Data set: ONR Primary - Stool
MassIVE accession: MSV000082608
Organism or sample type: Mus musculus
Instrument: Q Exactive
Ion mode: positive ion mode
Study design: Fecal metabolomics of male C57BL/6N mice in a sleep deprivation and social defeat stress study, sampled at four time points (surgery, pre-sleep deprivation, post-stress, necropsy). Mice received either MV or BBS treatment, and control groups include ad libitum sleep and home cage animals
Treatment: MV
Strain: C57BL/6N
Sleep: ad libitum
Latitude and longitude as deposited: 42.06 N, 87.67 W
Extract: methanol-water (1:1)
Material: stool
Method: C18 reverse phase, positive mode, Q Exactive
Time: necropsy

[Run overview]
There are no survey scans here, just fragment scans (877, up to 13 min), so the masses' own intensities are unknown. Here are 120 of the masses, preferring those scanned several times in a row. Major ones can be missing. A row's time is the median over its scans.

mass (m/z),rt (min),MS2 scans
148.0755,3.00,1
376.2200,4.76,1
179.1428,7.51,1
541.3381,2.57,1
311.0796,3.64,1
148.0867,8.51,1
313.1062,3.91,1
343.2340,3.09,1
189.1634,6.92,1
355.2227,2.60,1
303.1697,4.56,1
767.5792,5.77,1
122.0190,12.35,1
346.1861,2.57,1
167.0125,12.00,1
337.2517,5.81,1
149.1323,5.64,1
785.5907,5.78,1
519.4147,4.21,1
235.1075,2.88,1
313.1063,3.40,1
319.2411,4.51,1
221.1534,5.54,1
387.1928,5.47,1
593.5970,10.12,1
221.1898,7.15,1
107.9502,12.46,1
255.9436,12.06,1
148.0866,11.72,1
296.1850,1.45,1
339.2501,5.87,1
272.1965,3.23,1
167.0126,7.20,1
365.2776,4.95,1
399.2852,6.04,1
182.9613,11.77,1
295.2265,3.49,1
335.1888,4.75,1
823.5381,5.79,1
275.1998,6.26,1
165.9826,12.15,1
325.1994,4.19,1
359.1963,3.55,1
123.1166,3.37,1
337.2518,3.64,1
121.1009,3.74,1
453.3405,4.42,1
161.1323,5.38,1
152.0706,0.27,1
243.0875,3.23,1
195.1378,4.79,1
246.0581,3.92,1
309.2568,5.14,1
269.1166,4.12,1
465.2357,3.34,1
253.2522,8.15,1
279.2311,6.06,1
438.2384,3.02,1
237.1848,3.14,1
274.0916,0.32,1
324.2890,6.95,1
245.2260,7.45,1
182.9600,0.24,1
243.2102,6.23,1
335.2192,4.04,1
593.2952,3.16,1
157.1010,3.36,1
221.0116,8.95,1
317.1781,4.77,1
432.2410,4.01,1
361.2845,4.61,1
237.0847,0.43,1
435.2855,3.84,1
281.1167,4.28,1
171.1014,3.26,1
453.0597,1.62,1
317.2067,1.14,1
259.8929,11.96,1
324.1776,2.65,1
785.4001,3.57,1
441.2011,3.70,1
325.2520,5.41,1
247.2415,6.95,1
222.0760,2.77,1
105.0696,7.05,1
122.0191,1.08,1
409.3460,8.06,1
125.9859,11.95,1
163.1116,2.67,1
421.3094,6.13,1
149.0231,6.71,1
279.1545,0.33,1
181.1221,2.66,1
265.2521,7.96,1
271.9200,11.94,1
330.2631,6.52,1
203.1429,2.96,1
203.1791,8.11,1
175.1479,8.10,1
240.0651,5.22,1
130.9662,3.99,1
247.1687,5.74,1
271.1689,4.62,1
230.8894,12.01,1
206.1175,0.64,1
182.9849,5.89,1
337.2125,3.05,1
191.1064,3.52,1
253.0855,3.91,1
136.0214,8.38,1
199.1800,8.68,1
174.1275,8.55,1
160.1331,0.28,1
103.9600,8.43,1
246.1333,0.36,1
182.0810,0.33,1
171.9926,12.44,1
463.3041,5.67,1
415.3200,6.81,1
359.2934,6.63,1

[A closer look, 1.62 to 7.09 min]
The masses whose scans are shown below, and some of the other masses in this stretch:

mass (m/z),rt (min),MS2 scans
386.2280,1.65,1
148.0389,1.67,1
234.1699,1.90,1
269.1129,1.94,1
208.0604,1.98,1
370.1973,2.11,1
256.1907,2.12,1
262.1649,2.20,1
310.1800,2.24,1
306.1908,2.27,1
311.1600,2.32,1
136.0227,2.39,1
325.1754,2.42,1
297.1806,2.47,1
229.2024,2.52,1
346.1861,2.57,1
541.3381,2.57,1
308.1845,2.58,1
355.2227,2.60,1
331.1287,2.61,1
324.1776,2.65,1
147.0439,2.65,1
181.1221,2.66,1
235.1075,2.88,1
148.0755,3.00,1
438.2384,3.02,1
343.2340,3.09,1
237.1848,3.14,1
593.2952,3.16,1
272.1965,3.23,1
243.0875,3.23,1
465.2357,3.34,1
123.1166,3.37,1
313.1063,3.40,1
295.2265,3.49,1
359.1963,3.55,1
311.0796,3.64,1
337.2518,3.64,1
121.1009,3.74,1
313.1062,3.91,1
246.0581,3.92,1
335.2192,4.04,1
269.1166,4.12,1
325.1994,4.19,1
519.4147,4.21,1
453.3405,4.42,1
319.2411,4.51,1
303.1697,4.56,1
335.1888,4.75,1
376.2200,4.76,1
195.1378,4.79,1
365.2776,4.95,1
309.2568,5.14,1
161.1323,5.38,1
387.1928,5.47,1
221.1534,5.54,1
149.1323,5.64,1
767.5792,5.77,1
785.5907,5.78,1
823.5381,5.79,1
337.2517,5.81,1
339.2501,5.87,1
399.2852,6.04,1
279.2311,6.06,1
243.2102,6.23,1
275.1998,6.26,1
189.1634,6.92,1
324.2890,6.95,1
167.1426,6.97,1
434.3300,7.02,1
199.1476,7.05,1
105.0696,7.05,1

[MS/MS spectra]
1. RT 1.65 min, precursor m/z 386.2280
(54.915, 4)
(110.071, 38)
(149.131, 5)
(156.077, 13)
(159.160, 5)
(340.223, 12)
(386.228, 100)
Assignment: Best ion formula, uncertain: C18H32N3O6+. Class: Carboxylic acids and derivatives.
Assigned peaks: 110.071 C5H8N3+; 156.077 C6H10N3O2+; 340.223 C17H30N3O4+ (loss of CH2O2); 386.228 precursor

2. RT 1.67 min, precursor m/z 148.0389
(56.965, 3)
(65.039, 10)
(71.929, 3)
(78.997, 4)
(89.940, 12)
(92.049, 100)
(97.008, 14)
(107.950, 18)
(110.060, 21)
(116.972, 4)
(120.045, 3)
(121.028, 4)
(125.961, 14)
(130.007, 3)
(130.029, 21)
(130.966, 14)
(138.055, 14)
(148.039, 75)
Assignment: The ion is C8H6NO2+.
Assigned peaks: 65.039 C5H5+ (loss of C3HNO2); 92.049 C6H6N+ (loss of C2O2); 148.039 precursor
Possible structures for C8H7NO3 [M+H-H2O]+ (probability): Formylanthranilic acid, O=CNc1ccccc1C(=O)O, p=0.24; Isatinic acid, Nc1ccccc1C(=O)C(=O)O, p=0.03; something else, p=0.73

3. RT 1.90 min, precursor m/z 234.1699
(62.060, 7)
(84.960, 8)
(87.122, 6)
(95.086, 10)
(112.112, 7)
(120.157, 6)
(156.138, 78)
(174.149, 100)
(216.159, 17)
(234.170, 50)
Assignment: Likely formula C11H23NO4 ([M+H]+, ion C11H24NO4+).
Assigned peaks: 62.060 C2H8NO+ (loss of C9H16O3); 95.086 C7H11+; 112.112 C7H14N+ (loss of C4H10O4); 156.138 C9H18NO+ (loss of C2H6O3); 174.149 C9H20NO2+ (loss of C2H4O2); 216.159 C11H22NO3+ (loss of H2O); 234.170 precursor
Possible structures for C11H23NO4 [M+H]+ (probability): CCCCCC(O)C(CC(=O)O)NCCO (in silico), p=0.10; something else, p=0.90

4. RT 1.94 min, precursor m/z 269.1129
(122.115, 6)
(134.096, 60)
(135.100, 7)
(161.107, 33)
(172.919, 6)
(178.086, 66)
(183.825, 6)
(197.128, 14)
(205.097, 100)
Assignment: Likely formula C12H16N2O5 ([M+H]+, ion C12H17N2O5+). Class: Carboxylic acids and derivatives.
Assigned peaks: 134.096 C9H12N+ (loss of C3H5NO5); 161.107 C10H13N2+ (loss of C2H4O5); 178.086 C10H12NO2+ (loss of C2H5NO3); 197.128 C10H17N2O2+ (loss of C2O3); 205.097 C11H13N2O2+ (loss of CH2O2 + H2O)
Possible structures for C12H16N2O5 [M+H]+ (probability): NC(CCCCn1c(C=O)ccc1C(=O)O)C(=O)O (in silico), p=0.18; something else, p=0.82

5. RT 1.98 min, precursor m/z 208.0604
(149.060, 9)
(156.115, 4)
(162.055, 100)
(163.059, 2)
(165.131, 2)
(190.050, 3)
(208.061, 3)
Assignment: Likely formula C10H9NO4 ([M+H]+, ion C10H10NO4+).
Assigned peaks: 149.060 C9H9O2+ (loss of CHNO2); 162.055 C9H8NO2+ (loss of CH2O2); 208.061 precursor

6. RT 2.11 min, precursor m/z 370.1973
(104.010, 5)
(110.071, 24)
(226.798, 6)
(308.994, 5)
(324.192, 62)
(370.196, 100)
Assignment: Likely formula C17H27N3O6 ([M+H]+, ion C17H28N3O6+). Class: Carboxylic acids and derivatives. This scan alone may not settle the call.
Assigned peaks: 110.071 C5H8N3+; 324.192 C16H26N3O4+ (loss of CH2O2); 370.196 precursor
Possible structures for C17H27N3O6 [M+H]+ (probability): O=C(O)CCCCCCCCC(O)C(=O)NC(Cc1cnc[nH]1)C(=O)O (in silico), p=0.06; O=C(O)CCCCCCCC(O)CC(=O)NC(Cc1cnc[nH]1)C(=O)O (in silico), p=0.04; something else, p=0.90

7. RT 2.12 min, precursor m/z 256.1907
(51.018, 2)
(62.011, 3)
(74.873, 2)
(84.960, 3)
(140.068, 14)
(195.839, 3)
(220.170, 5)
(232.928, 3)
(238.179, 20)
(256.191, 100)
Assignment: Best ion formula, uncertain: C14H26NO3+.

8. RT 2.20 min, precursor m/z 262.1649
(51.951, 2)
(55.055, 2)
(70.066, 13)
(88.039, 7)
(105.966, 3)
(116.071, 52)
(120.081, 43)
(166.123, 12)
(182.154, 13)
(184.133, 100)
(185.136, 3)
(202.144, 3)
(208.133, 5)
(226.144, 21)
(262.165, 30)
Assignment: Likely formula C12H23NO5 ([M+H]+, ion C12H24NO5+).
Assigned peaks: 70.066 C4H8N+ (loss of C8H16O5); 88.039 C3H6NO2+ (loss of C9H18O3); 116.071 C5H10NO2+ (loss of C7H14O3); 120.081 C8H10N+; 166.123 C10H16NO+; 182.154 C11H20NO+ (loss of CH4O4); 184.133 C10H18NO2+ (loss of C2H6O3); 208.133 C12H18NO2+ (loss of 3 H2O); 226.144 C12H20NO3+ (loss of 2 H2O); 262.165 precursor

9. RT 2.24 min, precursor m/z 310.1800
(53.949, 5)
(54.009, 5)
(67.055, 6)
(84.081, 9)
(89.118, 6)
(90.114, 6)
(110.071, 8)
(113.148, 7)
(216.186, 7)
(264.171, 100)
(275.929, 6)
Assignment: Low-mass fragments fit 110.071 C5H8N3+, 84.081 C5H10N+, 67.055 C5H7+.

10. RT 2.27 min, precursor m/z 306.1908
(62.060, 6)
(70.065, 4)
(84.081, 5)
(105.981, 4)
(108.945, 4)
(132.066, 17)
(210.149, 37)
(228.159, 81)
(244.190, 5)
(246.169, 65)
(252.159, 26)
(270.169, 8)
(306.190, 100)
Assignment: The ion is C14H28NO6+.
Assigned peaks: 62.060 C2H8NO+; 70.065 C4H8N+; 84.081 C5H10N+; 132.066 C5H10NO3+ (loss of C9H18O3); 210.149 C12H20NO2+; 228.159 C12H22NO3+ (loss of C2H6O3); 244.190 C13H26NO3+ (loss of CH2O3); 246.169 C12H24NO4+ (loss of C2H4O2); 252.159 C14H22NO3+ (loss of 3 H2O); 270.169 C14H24NO4+ (loss of 2 H2O); 306.190 precursor

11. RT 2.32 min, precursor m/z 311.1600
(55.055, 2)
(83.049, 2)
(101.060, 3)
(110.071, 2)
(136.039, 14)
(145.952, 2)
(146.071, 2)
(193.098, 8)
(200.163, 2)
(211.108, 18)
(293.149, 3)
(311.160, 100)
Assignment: Best ion formula, uncertain: C15H23N2O5+. This scan alone may not settle the call.
Assigned peaks: 55.055 C4H7+; 83.049 C5H7O+; 101.060 C5H9O2+; 136.039 C7H6NO2+ (loss of C8H17NO3); 193.098 C10H13N2O2+ (loss of C5H10O3); 211.108 C10H15N2O3+ (loss of C5H8O2); 293.149 C15H21N2O4+ (loss of H2O); 311.160 precursor

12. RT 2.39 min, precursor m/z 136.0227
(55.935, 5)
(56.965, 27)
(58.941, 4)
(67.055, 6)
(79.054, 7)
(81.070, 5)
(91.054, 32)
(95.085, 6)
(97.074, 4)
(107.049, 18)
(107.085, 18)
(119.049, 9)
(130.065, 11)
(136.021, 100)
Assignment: Unassigned.

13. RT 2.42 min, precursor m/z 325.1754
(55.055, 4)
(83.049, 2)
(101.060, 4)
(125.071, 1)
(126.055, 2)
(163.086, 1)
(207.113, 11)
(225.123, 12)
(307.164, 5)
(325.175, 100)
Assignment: Likely formula C16H24N2O5 ([M+H]+, ion C16H25N2O5+). This scan alone may not settle the call.
Assigned peaks: 55.055 C4H7+; 83.049 C5H7O+; 101.060 C5H9O2+; 125.071 C6H9N2O+; 126.055 C6H8NO2+ (loss of C10H17NO3); 163.086 C9H11N2O+ (loss of C7H14O4); 207.113 C11H15N2O2+ (loss of C5H10O3); 225.123 C11H17N2O3+ (loss of C5H8O2); 307.164 C16H23N2O4+ (loss of H2O); 325.175 precursor

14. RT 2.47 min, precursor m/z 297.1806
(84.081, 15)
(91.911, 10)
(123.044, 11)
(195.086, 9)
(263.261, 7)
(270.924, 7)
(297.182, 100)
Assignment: Best ion formula, uncertain: C15H25N2O4+.

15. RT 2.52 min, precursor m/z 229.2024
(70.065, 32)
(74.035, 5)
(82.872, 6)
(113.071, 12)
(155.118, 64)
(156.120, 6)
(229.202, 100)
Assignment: Likely formula C11H24N4O ([M+H]+, ion C11H25N4O+).
Assigned peaks: 70.065 C4H8N+ (loss of C7H17N3O); 113.071 C5H9N2O+ (loss of C6H16N2); 155.118 C8H15N2O+ (loss of C3H10N2); 229.202 precursor
Possible structures for C11H24N4O [M+H]+ (probability): NCCCNCCCCN1CCCNC1=O (in silico), p=0.15; N-(3-aminopropyl)-N'-(3-isocyanatopropyl)butane-1,4-diamine, NCCCNCCCCNCCCN=C=O, p=0.03; something else, p=0.82

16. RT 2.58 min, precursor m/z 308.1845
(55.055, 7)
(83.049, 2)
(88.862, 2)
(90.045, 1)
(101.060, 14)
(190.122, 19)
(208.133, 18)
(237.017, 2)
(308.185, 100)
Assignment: Best ion formula, uncertain: C17H26NO4+.
Assigned peaks: 55.055 C4H7+; 83.049 C5H7O+; 101.060 C5H9O2+; 190.122 C12H16NO+ (loss of C5H10O3); 208.133 C12H18NO2+ (loss of C5H8O2); 308.185 precursor

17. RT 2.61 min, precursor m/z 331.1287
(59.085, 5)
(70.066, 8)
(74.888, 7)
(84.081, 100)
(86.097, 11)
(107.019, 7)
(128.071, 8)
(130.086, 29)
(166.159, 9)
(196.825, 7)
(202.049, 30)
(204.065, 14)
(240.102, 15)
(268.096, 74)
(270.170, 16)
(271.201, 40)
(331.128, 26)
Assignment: Best ion formula, uncertain: C17H19N2O5+. Another ion of the same compound would help confirm this.
Assigned peaks: 59.085 C4H11+; 70.066 C4H8N+; 84.081 C5H10N+; 86.097 C5H12N+; 128.071 C6H10NO2+; 130.086 C6H12NO2+; 202.049 C11H8NO3+ (loss of C6H11NO2); 204.065 C11H10NO3+ (loss of C6H9NO2); 240.102 C15H14NO2+ (loss of C2H5NO3); 268.096 C16H14NO3+ (loss of CH5NO2); 331.128 precursor

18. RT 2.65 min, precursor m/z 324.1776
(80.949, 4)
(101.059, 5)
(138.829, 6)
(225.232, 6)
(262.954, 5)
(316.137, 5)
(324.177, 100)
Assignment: Best ion formula, uncertain: C15H27NNaO5+. This scan alone may not settle the call.

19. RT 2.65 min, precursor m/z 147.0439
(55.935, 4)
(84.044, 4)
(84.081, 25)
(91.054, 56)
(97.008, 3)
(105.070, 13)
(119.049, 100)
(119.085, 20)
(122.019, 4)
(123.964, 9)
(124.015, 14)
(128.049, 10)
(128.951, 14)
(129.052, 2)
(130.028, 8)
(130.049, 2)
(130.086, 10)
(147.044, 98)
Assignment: Precursor loses CO to 119.049. Low-mass fragments fit 91.054 C7H7+, 84.081 C5H10N+.

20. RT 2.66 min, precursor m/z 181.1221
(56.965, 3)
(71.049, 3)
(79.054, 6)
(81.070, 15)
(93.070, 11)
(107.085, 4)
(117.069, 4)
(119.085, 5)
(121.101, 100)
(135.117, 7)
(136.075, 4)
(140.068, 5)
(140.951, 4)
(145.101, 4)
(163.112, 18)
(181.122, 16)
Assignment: Likely formula C11H16O2 ([M+H]+, ion C11H17O2+).
Assigned peaks: 79.054 C6H7+ (loss of C5H10O2); 81.070 C6H9+ (loss of C5H8O2); 93.070 C7H9+ (loss of C4H8O2); 119.085 C9H11+ (loss of C2H6O2); 121.101 C9H13+ (loss of C2H4O2); 135.117 C10H15+ (loss of CH2O2); 145.101 C11H13+ (loss of 2 H2O); 163.112 C11H15O+ (loss of H2O); 181.122 precursor

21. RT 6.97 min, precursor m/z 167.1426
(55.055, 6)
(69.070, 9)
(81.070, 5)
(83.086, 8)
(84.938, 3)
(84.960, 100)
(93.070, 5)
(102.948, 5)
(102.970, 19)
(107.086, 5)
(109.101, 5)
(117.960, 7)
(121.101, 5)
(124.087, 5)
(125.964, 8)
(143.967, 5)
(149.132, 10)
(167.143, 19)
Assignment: The ion is C11H19O+. Some main peaks are unassigned, so the spectrum may be mixed.

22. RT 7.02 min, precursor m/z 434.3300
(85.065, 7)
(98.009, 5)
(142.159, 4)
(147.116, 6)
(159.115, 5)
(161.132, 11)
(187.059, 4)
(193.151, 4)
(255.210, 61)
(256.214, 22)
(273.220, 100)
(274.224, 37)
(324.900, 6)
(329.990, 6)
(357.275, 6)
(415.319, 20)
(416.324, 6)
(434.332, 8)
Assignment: Low-mass fragments fit 161.132 C12H17+, 147.116 C11H15+, 85.065 C5H9O+.

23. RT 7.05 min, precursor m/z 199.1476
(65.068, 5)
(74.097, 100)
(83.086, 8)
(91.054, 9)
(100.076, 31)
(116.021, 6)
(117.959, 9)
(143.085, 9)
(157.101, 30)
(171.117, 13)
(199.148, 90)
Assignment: The ion is C15H19+. This scan alone may not settle the call.

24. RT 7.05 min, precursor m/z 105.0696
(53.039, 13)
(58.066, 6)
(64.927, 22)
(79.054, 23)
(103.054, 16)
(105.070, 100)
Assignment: The ion is C8H9+.

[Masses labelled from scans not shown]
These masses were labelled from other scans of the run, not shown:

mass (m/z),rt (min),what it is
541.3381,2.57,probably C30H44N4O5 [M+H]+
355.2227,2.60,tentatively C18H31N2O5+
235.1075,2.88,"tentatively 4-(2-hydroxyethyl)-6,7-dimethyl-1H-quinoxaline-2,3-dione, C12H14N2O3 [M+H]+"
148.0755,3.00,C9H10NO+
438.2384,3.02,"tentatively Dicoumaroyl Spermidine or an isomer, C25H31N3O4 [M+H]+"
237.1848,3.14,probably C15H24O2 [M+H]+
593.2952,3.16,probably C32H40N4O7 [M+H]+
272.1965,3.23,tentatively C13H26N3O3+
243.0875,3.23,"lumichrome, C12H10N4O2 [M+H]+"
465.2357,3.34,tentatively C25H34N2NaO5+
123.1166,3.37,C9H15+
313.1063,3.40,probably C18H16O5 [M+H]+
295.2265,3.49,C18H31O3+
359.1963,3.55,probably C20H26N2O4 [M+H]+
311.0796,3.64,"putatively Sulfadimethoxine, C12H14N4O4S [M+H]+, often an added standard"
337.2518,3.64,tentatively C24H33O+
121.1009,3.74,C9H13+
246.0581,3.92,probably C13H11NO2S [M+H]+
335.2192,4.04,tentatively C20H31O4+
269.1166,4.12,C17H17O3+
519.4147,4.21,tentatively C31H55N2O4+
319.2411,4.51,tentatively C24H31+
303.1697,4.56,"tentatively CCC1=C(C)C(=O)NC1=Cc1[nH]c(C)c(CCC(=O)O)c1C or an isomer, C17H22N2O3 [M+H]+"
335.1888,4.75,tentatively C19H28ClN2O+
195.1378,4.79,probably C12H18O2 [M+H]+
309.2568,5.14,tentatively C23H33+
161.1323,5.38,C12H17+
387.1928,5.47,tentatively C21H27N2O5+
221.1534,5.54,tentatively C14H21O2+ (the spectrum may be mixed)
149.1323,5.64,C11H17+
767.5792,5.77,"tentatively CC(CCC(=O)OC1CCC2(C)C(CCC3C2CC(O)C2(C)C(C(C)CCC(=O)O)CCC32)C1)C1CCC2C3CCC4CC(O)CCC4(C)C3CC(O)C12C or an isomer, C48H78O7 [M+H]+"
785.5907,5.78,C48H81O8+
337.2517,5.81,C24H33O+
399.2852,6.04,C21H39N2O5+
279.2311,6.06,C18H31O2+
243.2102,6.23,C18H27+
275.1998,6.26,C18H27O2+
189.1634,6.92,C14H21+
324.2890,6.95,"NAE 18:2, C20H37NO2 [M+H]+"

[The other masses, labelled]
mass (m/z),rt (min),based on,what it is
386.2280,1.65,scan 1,tentatively C18H32N3O6+
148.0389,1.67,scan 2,C8H6NO2+
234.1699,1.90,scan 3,probably C11H23NO4 [M+H]+
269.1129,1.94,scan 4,probably C12H16N2O5 [M+H]+
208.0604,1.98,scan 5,probably C10H9NO4 [M+H]+
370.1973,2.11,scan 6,probably C17H27N3O6 [M+H]+
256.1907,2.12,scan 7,tentatively C14H26NO3+
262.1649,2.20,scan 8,probably C12H23NO5 [M+H]+
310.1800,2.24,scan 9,unlabelled
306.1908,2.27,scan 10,C14H28NO6+
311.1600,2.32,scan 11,tentatively C15H23N2O5+
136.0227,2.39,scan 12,unlabelled
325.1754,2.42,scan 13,probably C16H24N2O5 [M+H]+
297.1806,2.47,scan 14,tentatively C15H25N2O4+
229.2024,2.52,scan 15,probably C11H24N4O [M+H]+
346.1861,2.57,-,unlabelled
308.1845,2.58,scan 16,tentatively C17H26NO4+
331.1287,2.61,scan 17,tentatively C17H19N2O5+
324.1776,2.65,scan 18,tentatively C15H27NNaO5+
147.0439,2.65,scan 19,unlabelled
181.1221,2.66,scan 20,probably C11H16O2 [M+H]+
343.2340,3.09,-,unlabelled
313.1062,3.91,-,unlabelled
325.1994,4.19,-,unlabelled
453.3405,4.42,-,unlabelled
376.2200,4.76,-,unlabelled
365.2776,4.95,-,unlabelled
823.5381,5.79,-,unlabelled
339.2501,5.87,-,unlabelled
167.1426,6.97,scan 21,probably C11H19O+ (the spectrum may be mixed)
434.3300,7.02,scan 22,unlabelled
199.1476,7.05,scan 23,probably C15H19+
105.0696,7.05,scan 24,probably C8H9+